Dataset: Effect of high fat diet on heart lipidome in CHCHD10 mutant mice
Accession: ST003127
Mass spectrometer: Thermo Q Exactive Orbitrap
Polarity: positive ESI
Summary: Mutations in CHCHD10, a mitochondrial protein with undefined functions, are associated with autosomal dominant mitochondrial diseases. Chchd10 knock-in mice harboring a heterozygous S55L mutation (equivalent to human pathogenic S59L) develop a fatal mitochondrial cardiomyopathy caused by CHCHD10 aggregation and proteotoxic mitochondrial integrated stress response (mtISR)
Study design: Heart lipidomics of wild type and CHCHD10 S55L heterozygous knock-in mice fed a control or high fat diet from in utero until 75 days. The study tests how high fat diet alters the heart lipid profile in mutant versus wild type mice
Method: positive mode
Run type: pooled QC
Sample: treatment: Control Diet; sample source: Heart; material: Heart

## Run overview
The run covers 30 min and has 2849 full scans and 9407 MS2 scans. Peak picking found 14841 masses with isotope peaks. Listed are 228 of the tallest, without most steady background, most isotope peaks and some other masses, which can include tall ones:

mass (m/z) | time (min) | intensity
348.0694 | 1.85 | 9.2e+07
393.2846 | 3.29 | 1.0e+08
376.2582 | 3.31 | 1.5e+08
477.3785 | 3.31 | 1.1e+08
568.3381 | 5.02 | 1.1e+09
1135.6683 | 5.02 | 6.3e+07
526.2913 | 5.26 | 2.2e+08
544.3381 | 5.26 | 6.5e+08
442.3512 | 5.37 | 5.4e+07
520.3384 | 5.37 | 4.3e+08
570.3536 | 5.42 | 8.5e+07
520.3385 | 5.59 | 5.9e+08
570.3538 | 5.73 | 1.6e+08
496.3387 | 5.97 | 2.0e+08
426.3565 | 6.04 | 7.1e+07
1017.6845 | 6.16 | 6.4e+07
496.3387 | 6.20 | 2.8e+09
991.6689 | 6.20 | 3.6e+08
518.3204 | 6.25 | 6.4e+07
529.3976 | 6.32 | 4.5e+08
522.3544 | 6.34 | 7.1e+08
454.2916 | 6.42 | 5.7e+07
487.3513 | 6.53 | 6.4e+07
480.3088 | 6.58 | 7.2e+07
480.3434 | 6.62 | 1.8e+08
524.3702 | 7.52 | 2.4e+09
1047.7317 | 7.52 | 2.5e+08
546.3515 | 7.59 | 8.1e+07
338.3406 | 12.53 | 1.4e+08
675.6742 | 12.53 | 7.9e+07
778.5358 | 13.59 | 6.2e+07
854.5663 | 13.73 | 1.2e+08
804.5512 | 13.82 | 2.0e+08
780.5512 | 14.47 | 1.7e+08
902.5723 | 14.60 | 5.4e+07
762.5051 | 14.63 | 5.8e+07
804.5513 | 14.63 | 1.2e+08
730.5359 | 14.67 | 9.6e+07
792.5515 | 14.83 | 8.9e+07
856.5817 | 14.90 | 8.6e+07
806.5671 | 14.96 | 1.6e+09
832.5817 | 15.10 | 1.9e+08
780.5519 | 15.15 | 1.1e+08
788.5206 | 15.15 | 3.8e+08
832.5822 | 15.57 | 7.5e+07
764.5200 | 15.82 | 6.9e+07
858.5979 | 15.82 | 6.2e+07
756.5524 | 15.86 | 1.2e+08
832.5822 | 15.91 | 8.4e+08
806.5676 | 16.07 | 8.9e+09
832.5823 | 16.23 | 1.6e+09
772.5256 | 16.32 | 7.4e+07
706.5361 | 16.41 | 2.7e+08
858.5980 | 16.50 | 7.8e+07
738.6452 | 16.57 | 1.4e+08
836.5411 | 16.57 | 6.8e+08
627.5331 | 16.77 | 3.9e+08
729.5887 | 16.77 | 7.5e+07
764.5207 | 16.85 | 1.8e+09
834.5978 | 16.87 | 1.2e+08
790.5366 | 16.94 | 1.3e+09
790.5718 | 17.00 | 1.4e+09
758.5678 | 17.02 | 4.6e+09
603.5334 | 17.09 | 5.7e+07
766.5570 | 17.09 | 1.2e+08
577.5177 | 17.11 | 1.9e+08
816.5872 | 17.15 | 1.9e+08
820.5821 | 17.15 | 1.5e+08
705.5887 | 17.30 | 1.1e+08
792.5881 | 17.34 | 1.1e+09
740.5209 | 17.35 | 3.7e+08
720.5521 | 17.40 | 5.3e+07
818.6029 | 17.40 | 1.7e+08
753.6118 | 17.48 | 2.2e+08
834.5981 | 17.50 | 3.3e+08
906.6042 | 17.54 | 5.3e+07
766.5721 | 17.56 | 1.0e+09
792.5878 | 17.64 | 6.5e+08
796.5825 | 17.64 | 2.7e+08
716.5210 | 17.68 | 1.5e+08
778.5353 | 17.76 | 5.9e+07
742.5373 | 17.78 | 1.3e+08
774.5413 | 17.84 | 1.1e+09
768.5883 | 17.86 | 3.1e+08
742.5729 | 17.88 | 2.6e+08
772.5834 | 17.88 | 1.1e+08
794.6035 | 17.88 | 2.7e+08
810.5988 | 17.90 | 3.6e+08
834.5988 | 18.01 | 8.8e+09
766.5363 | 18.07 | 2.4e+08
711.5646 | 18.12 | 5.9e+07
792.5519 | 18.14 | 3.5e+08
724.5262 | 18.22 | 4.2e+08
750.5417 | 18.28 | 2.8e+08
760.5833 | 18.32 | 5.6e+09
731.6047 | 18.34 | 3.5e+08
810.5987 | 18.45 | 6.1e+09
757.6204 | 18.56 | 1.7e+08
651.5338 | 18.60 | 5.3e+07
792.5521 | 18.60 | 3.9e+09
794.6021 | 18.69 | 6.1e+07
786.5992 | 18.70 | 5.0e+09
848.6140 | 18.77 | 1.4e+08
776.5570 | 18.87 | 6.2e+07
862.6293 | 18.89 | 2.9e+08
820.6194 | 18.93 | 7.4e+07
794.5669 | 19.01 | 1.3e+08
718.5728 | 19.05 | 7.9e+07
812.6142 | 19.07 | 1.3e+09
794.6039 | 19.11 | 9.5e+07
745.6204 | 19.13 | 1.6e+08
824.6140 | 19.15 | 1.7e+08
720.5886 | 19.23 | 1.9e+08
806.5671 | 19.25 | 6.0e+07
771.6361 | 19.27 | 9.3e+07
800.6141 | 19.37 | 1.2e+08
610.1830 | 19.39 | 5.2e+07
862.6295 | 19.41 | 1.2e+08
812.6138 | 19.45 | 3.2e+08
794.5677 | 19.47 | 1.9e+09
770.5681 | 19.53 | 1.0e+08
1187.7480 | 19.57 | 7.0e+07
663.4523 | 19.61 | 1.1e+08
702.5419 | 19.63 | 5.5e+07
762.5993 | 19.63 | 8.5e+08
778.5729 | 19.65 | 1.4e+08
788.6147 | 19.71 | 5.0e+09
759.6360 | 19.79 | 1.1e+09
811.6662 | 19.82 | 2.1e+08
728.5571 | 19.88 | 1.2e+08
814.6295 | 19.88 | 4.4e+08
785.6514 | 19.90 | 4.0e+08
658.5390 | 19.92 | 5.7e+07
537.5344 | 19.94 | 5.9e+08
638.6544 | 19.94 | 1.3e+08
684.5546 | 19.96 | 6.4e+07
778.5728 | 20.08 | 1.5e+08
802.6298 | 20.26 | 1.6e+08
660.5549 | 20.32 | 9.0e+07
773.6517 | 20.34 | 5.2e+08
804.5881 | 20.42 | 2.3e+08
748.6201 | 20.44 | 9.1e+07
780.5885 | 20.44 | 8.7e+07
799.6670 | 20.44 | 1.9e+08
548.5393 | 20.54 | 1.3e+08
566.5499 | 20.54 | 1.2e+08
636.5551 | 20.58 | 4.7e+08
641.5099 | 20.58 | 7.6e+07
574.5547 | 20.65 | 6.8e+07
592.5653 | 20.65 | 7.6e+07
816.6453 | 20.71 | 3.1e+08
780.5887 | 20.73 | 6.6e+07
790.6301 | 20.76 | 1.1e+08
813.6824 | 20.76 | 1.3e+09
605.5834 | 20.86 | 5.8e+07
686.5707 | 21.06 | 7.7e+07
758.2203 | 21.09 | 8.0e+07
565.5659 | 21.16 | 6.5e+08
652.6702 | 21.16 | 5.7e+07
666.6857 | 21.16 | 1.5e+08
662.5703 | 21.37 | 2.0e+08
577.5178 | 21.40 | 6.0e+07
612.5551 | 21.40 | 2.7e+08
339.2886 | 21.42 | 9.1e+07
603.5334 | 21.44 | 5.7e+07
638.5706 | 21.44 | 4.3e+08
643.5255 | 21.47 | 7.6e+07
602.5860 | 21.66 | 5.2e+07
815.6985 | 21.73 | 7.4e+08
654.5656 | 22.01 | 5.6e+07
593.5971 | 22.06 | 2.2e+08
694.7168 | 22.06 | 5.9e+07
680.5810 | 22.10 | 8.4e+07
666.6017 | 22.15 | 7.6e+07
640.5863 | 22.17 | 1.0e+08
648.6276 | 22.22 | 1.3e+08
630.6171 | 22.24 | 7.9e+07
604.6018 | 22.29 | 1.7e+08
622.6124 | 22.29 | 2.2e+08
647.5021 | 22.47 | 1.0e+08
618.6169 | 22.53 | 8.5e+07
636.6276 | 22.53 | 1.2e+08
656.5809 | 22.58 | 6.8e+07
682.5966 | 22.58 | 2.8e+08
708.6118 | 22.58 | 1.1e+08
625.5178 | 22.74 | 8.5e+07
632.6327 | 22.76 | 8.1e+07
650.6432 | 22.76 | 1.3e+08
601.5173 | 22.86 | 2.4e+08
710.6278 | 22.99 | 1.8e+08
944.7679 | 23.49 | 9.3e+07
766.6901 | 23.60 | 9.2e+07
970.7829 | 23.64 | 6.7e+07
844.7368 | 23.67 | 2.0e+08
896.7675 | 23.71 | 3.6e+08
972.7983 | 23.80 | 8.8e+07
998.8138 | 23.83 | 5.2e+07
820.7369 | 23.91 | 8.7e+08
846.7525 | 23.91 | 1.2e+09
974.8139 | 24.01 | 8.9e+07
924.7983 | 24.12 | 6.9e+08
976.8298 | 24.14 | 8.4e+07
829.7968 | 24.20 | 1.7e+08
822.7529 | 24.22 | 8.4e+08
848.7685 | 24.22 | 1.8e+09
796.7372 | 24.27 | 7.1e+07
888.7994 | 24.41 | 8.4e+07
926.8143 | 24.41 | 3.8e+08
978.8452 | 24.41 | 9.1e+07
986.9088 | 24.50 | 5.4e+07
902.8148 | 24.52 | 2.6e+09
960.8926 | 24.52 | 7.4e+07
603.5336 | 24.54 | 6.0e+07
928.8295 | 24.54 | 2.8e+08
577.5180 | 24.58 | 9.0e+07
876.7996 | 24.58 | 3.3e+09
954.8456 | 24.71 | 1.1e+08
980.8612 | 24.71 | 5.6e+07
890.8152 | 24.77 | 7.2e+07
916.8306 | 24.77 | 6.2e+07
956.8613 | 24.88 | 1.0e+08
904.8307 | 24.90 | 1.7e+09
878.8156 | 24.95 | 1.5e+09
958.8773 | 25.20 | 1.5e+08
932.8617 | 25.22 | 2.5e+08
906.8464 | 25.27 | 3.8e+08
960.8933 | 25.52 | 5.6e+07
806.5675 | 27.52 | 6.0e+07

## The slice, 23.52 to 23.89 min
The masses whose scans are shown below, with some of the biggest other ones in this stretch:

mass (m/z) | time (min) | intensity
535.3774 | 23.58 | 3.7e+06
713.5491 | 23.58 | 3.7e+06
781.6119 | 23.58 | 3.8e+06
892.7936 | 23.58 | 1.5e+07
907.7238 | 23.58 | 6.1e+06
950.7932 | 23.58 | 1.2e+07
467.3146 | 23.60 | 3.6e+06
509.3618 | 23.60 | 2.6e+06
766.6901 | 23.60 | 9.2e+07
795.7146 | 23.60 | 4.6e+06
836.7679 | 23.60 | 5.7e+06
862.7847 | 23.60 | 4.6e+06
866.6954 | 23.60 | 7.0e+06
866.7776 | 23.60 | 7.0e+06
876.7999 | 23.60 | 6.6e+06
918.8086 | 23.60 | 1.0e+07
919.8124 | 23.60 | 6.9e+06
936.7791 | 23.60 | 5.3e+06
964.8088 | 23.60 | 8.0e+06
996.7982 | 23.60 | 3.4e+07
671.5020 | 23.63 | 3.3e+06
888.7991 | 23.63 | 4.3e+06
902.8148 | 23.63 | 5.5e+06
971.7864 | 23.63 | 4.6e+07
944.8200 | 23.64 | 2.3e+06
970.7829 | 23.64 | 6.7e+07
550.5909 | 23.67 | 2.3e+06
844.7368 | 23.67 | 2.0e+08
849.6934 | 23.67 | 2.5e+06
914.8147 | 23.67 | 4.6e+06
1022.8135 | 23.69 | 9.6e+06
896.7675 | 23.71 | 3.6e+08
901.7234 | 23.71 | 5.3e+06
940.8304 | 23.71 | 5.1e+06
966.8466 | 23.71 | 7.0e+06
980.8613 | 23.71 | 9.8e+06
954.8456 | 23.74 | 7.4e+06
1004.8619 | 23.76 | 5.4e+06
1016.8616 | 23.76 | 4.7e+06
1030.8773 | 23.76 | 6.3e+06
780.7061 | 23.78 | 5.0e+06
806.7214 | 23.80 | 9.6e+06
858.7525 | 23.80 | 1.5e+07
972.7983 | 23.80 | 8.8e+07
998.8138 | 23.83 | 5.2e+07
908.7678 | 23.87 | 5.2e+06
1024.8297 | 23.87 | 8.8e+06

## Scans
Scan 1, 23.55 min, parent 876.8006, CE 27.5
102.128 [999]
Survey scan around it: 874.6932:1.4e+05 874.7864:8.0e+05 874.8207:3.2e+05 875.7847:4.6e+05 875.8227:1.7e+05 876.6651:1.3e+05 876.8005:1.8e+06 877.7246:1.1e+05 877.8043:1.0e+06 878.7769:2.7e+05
Best ion formula, uncertain: C55H106NO6+. (p = 0.83) Class: Glycerolipids. This scan alone may not settle the call.

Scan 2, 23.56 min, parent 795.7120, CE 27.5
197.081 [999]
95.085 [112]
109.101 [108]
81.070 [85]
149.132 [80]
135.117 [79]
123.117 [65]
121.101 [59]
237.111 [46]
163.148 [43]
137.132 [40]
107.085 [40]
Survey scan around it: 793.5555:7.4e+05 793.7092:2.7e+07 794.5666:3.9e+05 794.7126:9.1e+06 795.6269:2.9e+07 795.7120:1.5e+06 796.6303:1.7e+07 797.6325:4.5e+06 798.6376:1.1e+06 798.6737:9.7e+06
Low-mass fragments fit 149.132 C11H17+, 135.117 C10H15+, 123.117 C9H15+, 121.101 C9H13+, 109.101 C8H13+, 95.085 C7H11+, 81.070 C6H9+. Formula: undetermined. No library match. The spectrum may be mixed.

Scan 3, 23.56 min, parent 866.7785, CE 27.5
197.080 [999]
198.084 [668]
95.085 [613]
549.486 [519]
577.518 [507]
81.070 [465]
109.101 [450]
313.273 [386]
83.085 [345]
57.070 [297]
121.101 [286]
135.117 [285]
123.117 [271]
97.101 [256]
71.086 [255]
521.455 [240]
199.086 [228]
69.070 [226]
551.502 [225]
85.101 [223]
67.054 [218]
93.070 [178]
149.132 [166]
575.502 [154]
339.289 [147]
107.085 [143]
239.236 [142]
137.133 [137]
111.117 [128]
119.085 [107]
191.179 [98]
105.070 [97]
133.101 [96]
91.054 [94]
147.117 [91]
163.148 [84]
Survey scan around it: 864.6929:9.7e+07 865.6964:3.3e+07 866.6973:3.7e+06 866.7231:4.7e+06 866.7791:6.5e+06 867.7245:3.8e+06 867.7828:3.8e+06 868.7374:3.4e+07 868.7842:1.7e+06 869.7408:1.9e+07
Best ion formula, uncertain: C53H104NO7+. The spectrum may be mixed.
Assigned peaks:
- 57.070 C4H9+
- 67.054 C5H7+
- 69.070 C5H9+
- 71.086 C5H11+
- 81.070 C6H9+
- 83.085 C6H11+
- 85.101 C6H13+
- 91.054 C7H7+
- 93.070 C7H9+
- 95.085 C7H11+
- 97.101 C7H13+
- 105.070 C8H9+
- 107.085 C8H11+
- 109.101 C8H13+
- 111.117 C8H15+
- 119.085 C9H11+
- 121.101 C9H13+
- 123.117 C9H15+
- 133.101 C10H13+
- 135.117 C10H15+
- 137.133 C10H17+
- 147.117 C11H15+
- 149.132 C11H17+
- 163.148 C12H19+
- 191.179 C14H23+
- 197.080 C10H13O4+
- 239.236 C16H31O+
- 313.273 C19H37O3+
- 339.289 C21H39O3+
- 521.455 C33H61O4+
- 549.486 C35H65O4+
- 551.502 C35H67O4+
- 577.518 C37H69O4+

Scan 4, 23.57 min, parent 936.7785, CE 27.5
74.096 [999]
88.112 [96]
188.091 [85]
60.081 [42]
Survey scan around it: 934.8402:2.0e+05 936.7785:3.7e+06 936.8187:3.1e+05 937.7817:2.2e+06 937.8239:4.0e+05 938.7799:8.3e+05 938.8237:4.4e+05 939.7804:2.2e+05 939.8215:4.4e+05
Best ion formula, uncertain: C60H104NO6+. What was isolated is the M+2 isotope of that ion. (p = 0.62)

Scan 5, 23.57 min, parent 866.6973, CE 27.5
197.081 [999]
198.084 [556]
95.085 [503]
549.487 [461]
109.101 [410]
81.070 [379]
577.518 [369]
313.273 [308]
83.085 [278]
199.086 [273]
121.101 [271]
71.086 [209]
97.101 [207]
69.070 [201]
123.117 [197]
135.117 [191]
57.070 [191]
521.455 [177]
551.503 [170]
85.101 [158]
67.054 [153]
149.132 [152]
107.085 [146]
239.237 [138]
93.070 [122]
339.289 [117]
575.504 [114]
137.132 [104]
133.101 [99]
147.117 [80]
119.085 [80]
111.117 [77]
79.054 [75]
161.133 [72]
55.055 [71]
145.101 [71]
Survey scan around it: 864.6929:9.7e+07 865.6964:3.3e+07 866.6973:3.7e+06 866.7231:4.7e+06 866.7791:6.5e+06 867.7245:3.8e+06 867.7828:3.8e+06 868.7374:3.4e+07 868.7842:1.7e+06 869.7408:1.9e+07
Low-mass fragments fit 161.133 C12H17+, 149.132 C11H17+, 147.117 C11H15+, 145.101 C11H13+, 137.132 C10H17+, 135.117 C10H15+, 133.101 C10H13+, 123.117 C9H15+, 121.101 C9H13+, 119.085 C9H11+, 111.117 C8H15+, 109.101 C8H13+, 107.085 C8H11+, 97.101 C7H13+, 95.085 C7H11+, 93.070 C7H9+, 85.101 C6H13+, 83.085 C6H11+, 81.070 C6H9+, 79.054 C6H7+, 71.086 C5H11+, 69.070 C5H9+, 67.054 C5H7+, 57.070 C4H9+, 55.055 C4H7+. Formula: undetermined. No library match. The spectrum may be mixed.

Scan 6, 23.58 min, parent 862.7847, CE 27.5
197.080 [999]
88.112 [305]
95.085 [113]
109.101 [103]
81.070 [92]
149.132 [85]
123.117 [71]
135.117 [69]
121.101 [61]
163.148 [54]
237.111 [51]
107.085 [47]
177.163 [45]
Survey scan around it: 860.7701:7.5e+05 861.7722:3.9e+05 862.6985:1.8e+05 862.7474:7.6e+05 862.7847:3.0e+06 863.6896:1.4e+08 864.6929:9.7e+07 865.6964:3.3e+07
Low-mass fragments fit 163.148 C12H19+, 149.132 C11H17+, 135.117 C10H15+, 123.117 C9H15+, 121.101 C9H13+, 109.101 C8H13+, 95.085 C7H11+, 88.112 C5H14N+, 81.070 C6H9+. Formula: undetermined. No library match.

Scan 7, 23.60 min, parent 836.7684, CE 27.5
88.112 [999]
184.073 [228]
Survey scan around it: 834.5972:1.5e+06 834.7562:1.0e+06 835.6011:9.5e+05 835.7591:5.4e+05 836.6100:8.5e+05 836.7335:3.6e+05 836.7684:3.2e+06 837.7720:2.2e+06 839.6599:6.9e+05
Best ion formula, uncertain: C52H102NO6+. (p = 0.83) Class: Glycerolipids.

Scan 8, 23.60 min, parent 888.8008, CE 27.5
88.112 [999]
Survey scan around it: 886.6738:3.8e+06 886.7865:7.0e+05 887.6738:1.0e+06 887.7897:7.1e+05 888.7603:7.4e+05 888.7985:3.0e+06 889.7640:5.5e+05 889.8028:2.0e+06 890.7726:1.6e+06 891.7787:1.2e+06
Best ion formula, uncertain: C56H106NO6+. (p = 0.83) Class: Glycerolipids.

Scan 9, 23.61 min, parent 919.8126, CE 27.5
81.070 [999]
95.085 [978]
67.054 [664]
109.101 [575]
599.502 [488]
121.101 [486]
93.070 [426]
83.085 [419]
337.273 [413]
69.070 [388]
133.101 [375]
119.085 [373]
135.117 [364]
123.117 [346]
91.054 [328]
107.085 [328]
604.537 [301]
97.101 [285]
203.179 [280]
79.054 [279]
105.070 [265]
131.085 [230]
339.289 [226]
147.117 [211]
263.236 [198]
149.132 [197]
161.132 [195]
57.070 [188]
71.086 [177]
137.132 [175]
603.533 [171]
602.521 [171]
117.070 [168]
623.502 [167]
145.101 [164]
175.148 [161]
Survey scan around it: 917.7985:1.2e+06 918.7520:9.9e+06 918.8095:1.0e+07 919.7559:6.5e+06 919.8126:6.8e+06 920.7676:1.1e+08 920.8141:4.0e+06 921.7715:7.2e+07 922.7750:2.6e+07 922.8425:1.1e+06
Best ion formula, uncertain: C57H108NO7+.

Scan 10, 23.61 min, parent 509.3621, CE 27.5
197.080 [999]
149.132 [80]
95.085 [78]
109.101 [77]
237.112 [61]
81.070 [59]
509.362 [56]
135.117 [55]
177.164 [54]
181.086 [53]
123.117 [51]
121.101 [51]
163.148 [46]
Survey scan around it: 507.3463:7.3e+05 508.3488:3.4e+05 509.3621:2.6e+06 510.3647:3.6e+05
Best ion formula, uncertain: C33H49O4+. (p = 0.59).
Assigned peaks:
- 81.070 C6H9+
- 95.085 C7H11+
- 109.101 C8H13+
- 121.101 C9H13+
- 123.117 C9H15+
- 135.117 C10H15+
- 149.132 C11H17+
- 163.148 C12H19+
- 177.164 C13H21+
- 181.086 C10H13O3+
- 197.080 C10H13O4+
- 237.112 C13H17O4+
- 509.362 precursor

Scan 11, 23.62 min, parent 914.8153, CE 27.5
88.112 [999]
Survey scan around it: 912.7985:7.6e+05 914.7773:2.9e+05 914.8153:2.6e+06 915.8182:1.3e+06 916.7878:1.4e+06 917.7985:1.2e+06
Best ion formula, uncertain: C58H108NO6+. (p = 0.81)

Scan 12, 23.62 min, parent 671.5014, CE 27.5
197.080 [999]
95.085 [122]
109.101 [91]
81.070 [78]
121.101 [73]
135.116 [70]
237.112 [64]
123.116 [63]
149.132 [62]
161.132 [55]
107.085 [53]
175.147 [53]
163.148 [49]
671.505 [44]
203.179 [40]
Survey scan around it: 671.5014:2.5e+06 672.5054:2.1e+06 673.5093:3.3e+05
Ranked ion formulas (unconfirmed): C45H67O4+ 0.75. Top candidate: [M+H]+ of C45H66O4. Assuming C45H67O4+: peaks explained: 237.112 C13H17O4+, 203.179 C15H23+, 197.080 C10H13O4+, 175.147 C13H19+, 163.148 C12H19+, 161.132 C12H17+, 149.132 C11H17+, 135.116 C10H15+, 123.116 C9H15+, 121.101 C9H13+, 109.101 C8H13+, 107.085 C8H11+, 95.085 C7H11+, 81.070 C6H9+. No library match.

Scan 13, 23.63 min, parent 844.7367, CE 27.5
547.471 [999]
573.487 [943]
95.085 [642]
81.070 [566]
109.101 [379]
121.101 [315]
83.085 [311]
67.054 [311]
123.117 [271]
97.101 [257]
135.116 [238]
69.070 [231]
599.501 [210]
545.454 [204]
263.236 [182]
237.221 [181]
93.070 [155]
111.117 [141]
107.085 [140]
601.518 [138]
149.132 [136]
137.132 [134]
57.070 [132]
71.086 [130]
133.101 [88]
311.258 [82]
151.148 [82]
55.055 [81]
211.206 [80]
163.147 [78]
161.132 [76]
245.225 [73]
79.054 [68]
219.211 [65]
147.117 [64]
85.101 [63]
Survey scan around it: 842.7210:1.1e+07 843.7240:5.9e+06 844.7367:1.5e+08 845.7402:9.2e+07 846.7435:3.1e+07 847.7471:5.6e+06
Level 3: TG 50:4 | C53H94O6 | [M+NH4]+.
Assigned peaks:
- 55.055 C4H7+
- 57.070 C4H9+
- 67.054 C5H7+
- 69.070 C5H9+
- 71.086 C5H11+
- 79.054 C6H7+
- 81.070 C6H9+
- 83.085 C6H11+
- 85.101 C6H13+
- 93.070 C7H9+
- 95.085 C7H11+
- 97.101 C7H13+
- 107.085 C8H11+
- 109.101 C8H13+
- 111.117 C8H15+
- 121.101 C9H13+
- 123.117 C9H15+
- 133.101 C10H13+
- 135.116 C10H15+
- 137.132 C10H17+
- 147.117 C11H15+
- 149.132 C11H17+
- 151.148 C11H19+
- 161.132 C12H17+
- 163.147 C12H19+
- 211.206 C14H27O+
- 219.211 C16H27+
- 237.221 C16H29O+
- 263.236 C18H31O+
- 311.258 C19H35O3+
- 545.454 C35H61O4+
- 547.471 C35H63O4+
- 573.487 C37H65O4+
- 599.501 C39H67O4+
- 601.518 C39H69O4+

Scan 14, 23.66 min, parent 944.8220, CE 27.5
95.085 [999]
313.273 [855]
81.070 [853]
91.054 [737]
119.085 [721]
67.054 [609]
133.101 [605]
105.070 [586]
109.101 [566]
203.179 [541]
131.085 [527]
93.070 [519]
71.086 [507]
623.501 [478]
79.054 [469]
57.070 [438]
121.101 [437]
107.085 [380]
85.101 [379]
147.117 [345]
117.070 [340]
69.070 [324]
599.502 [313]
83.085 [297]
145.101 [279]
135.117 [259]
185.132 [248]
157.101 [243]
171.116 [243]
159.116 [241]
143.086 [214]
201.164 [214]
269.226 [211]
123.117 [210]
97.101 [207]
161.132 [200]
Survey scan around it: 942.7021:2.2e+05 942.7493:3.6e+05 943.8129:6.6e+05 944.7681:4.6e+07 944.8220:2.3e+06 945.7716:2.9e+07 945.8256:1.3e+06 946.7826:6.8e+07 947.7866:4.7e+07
Low-mass fragments fit 171.116 C13H15+, 161.132 C12H17+, 159.116 C12H15+, 157.101 C12H13+, 147.117 C11H15+, 145.101 C11H13+, 143.086 C11H11+, 135.117 C10H15+, 133.101 C10H13+, 131.085 C10H11+, 123.117 C9H15+, 121.101 C9H13+, 119.085 C9H11+, 117.070 C9H9+, 109.101 C8H13+, 107.085 C8H11+, 105.070 C8H9+, 97.101 C7H13+, 95.085 C7H11+, 93.070 C7H9+, 91.054 C7H7+, 85.101 C6H13+, 83.085 C6H11+, 81.070 C6H9+, 79.054 C6H7+, 71.086 C5H11+, 69.070 C5H9+, 67.054 C5H7+, 57.070 C4H9+. Possible markers: 91.054 (benzyl or tropylium). Formula: undetermined. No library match. The spectrum may be mixed.

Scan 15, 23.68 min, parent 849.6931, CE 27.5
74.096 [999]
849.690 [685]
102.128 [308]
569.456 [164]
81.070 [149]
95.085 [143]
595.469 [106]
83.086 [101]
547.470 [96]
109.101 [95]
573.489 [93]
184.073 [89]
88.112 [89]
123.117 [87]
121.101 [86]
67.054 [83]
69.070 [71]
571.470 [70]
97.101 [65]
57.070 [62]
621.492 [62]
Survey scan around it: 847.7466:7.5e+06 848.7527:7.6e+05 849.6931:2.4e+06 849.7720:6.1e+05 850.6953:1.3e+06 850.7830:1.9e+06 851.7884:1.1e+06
Elutes with scan 13, and the two masses fit one molecule, C53H94O6, as [M+NH4]+ there and [M+Na]+ here. The ion is then C53H94NaO6+.

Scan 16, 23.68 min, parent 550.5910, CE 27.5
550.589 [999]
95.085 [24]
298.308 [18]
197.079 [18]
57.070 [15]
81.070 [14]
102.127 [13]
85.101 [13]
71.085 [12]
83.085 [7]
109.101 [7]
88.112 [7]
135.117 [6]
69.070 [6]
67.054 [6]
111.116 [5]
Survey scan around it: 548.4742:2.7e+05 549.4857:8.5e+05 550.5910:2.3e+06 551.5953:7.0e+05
Best ion formula, uncertain: C37H76NO+. This spectrum alone may not be enough to confirm it. (p = 0.77).
Assigned peaks:
- 57.070 C4H9+
- 67.054 C5H7+
- 69.070 C5H9+
- 71.085 C5H11+
- 81.070 C6H9+
- 83.085 C6H11+
- 85.101 C6H13+
- 88.112 C5H14N+
- 95.085 C7H11+
- 102.127 C6H16N+
- 109.101 C8H13+
- 111.116 C8H15+
- 135.117 C10H15+
- 550.589 precursor

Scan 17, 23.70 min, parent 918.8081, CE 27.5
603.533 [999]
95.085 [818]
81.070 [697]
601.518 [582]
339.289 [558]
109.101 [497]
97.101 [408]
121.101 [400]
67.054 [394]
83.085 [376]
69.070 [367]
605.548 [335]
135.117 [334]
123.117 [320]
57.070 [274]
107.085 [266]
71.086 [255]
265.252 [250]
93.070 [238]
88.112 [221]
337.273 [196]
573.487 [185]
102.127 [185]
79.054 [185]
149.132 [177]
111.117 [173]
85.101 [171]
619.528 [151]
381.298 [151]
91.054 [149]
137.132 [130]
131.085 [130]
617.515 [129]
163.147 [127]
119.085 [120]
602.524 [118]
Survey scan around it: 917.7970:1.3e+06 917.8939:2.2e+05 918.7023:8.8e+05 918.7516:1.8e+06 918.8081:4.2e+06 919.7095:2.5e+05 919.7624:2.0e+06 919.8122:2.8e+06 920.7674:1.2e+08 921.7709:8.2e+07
Best ion formula, uncertain: C57H108NO7+. (p = 0.80).
Assigned peaks:
- 57.070 C4H9+
- 67.054 C5H7+
- 69.070 C5H9+
- 71.086 C5H11+
- 79.054 C6H7+
- 81.070 C6H9+
- 83.085 C6H11+
- 85.101 C6H13+
- 91.054 C7H7+
- 93.070 C7H9+
- 95.085 C7H11+
- 97.101 C7H13+
- 107.085 C8H11+
- 109.101 C8H13+
- 111.117 C8H15+
- 119.085 C9H11+
- 121.101 C9H13+
- 123.117 C9H15+
- 131.085 C10H11+
- 135.117 C10H15+
- 137.132 C10H17+
- 149.132 C11H17+
- 163.147 C12H19+
- 265.252 C18H33O+
- 337.273 C21H37O3+
- 339.289 C21H39O3+
- 381.298 C23H41O4+
- 573.487 C37H65O4+
- 601.518 C39H69O4+
- 603.533 C39H71O4+
- 605.548 C39H73O4+
- 617.515 C39H69O5+
- 619.528 C39H71O5+

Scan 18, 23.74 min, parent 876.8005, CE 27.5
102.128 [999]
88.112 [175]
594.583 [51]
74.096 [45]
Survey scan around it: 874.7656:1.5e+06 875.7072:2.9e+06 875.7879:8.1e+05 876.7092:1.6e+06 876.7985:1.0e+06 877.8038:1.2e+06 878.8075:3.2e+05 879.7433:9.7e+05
Best ion formula, uncertain: C55H106NO6+. (p = 0.85) Class: Glycerolipids. The spectrum may be mixed.
Assigned peaks:
- 594.583 C38H76NO3+

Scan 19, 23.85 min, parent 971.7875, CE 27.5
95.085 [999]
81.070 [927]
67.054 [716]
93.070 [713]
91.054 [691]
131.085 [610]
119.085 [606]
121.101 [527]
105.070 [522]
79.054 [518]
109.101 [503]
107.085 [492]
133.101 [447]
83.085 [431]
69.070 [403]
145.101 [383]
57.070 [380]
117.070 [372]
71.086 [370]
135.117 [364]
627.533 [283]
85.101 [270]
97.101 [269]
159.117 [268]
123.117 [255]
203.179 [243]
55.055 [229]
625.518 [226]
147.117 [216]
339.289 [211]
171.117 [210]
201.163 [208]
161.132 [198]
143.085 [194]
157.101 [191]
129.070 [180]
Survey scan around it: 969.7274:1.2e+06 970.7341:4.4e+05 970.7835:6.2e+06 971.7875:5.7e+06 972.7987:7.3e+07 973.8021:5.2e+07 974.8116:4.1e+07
Best ion formula, uncertain: C63H104NO6+.

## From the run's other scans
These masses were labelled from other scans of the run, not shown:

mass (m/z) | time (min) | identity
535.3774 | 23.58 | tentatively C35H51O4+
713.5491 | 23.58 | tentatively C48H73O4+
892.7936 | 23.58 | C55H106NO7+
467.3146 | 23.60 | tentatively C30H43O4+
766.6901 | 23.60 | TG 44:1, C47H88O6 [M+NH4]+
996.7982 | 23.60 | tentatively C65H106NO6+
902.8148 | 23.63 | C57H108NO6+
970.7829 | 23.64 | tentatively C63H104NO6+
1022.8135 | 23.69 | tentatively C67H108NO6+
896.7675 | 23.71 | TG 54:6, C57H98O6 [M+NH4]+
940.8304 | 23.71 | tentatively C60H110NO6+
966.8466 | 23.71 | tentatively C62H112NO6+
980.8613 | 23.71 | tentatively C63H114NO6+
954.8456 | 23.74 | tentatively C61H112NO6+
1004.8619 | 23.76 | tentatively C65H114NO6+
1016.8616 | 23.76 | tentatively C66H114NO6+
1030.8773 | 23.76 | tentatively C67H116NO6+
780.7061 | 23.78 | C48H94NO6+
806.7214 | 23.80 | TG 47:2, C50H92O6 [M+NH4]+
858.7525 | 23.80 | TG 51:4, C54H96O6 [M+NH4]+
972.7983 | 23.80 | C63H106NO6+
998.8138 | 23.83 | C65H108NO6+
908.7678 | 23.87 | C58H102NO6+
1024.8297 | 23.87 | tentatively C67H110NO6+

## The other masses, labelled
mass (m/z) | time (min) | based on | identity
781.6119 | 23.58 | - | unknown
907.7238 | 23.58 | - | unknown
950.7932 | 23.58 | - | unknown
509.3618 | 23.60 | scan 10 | tentatively C33H49O4+
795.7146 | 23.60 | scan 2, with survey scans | probably an isotope peak of 792.7056
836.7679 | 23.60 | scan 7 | tentatively C52H102NO6+
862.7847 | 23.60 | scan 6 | unknown
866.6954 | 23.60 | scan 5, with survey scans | probably an isotope peak of 863.6894
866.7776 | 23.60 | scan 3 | tentatively C53H104NO7+ (the spectrum may be mixed)
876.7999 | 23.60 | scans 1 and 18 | tentatively C55H106NO6+
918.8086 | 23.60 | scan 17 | tentatively C57H108NO7+
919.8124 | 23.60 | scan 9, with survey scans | probably an isotope peak of 918.8086
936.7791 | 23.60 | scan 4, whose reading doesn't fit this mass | unknown
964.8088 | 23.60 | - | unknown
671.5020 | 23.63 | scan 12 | unknown
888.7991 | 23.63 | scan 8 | tentatively C56H106NO6+
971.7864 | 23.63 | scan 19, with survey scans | probably an isotope peak of 970.7829
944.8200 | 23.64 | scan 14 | unknown
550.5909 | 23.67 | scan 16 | tentatively C37H76NO+
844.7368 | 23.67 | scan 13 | TG 50:4, C53H94O6 [M+NH4]+
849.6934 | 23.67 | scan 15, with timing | probably [M+Na]+ of the molecule that gives 844.7368 (TG 50:4)
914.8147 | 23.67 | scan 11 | tentatively C58H108NO6+
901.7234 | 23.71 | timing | probably [M+Na]+ of the molecule that gives 896.7675 (TG 54:6)

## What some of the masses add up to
- At 23.67 min, 2 masses probably come from one molecule, TG 50:4 (C53H94O6): 844.7368 [M+NH4]+ and 849.6934 [M+Na]+.
- At 23.71 min, 2 masses probably come from one molecule, TG 54:6 (C57H98O6): 896.7675 [M+NH4]+ and 901.7234 [M+Na]+.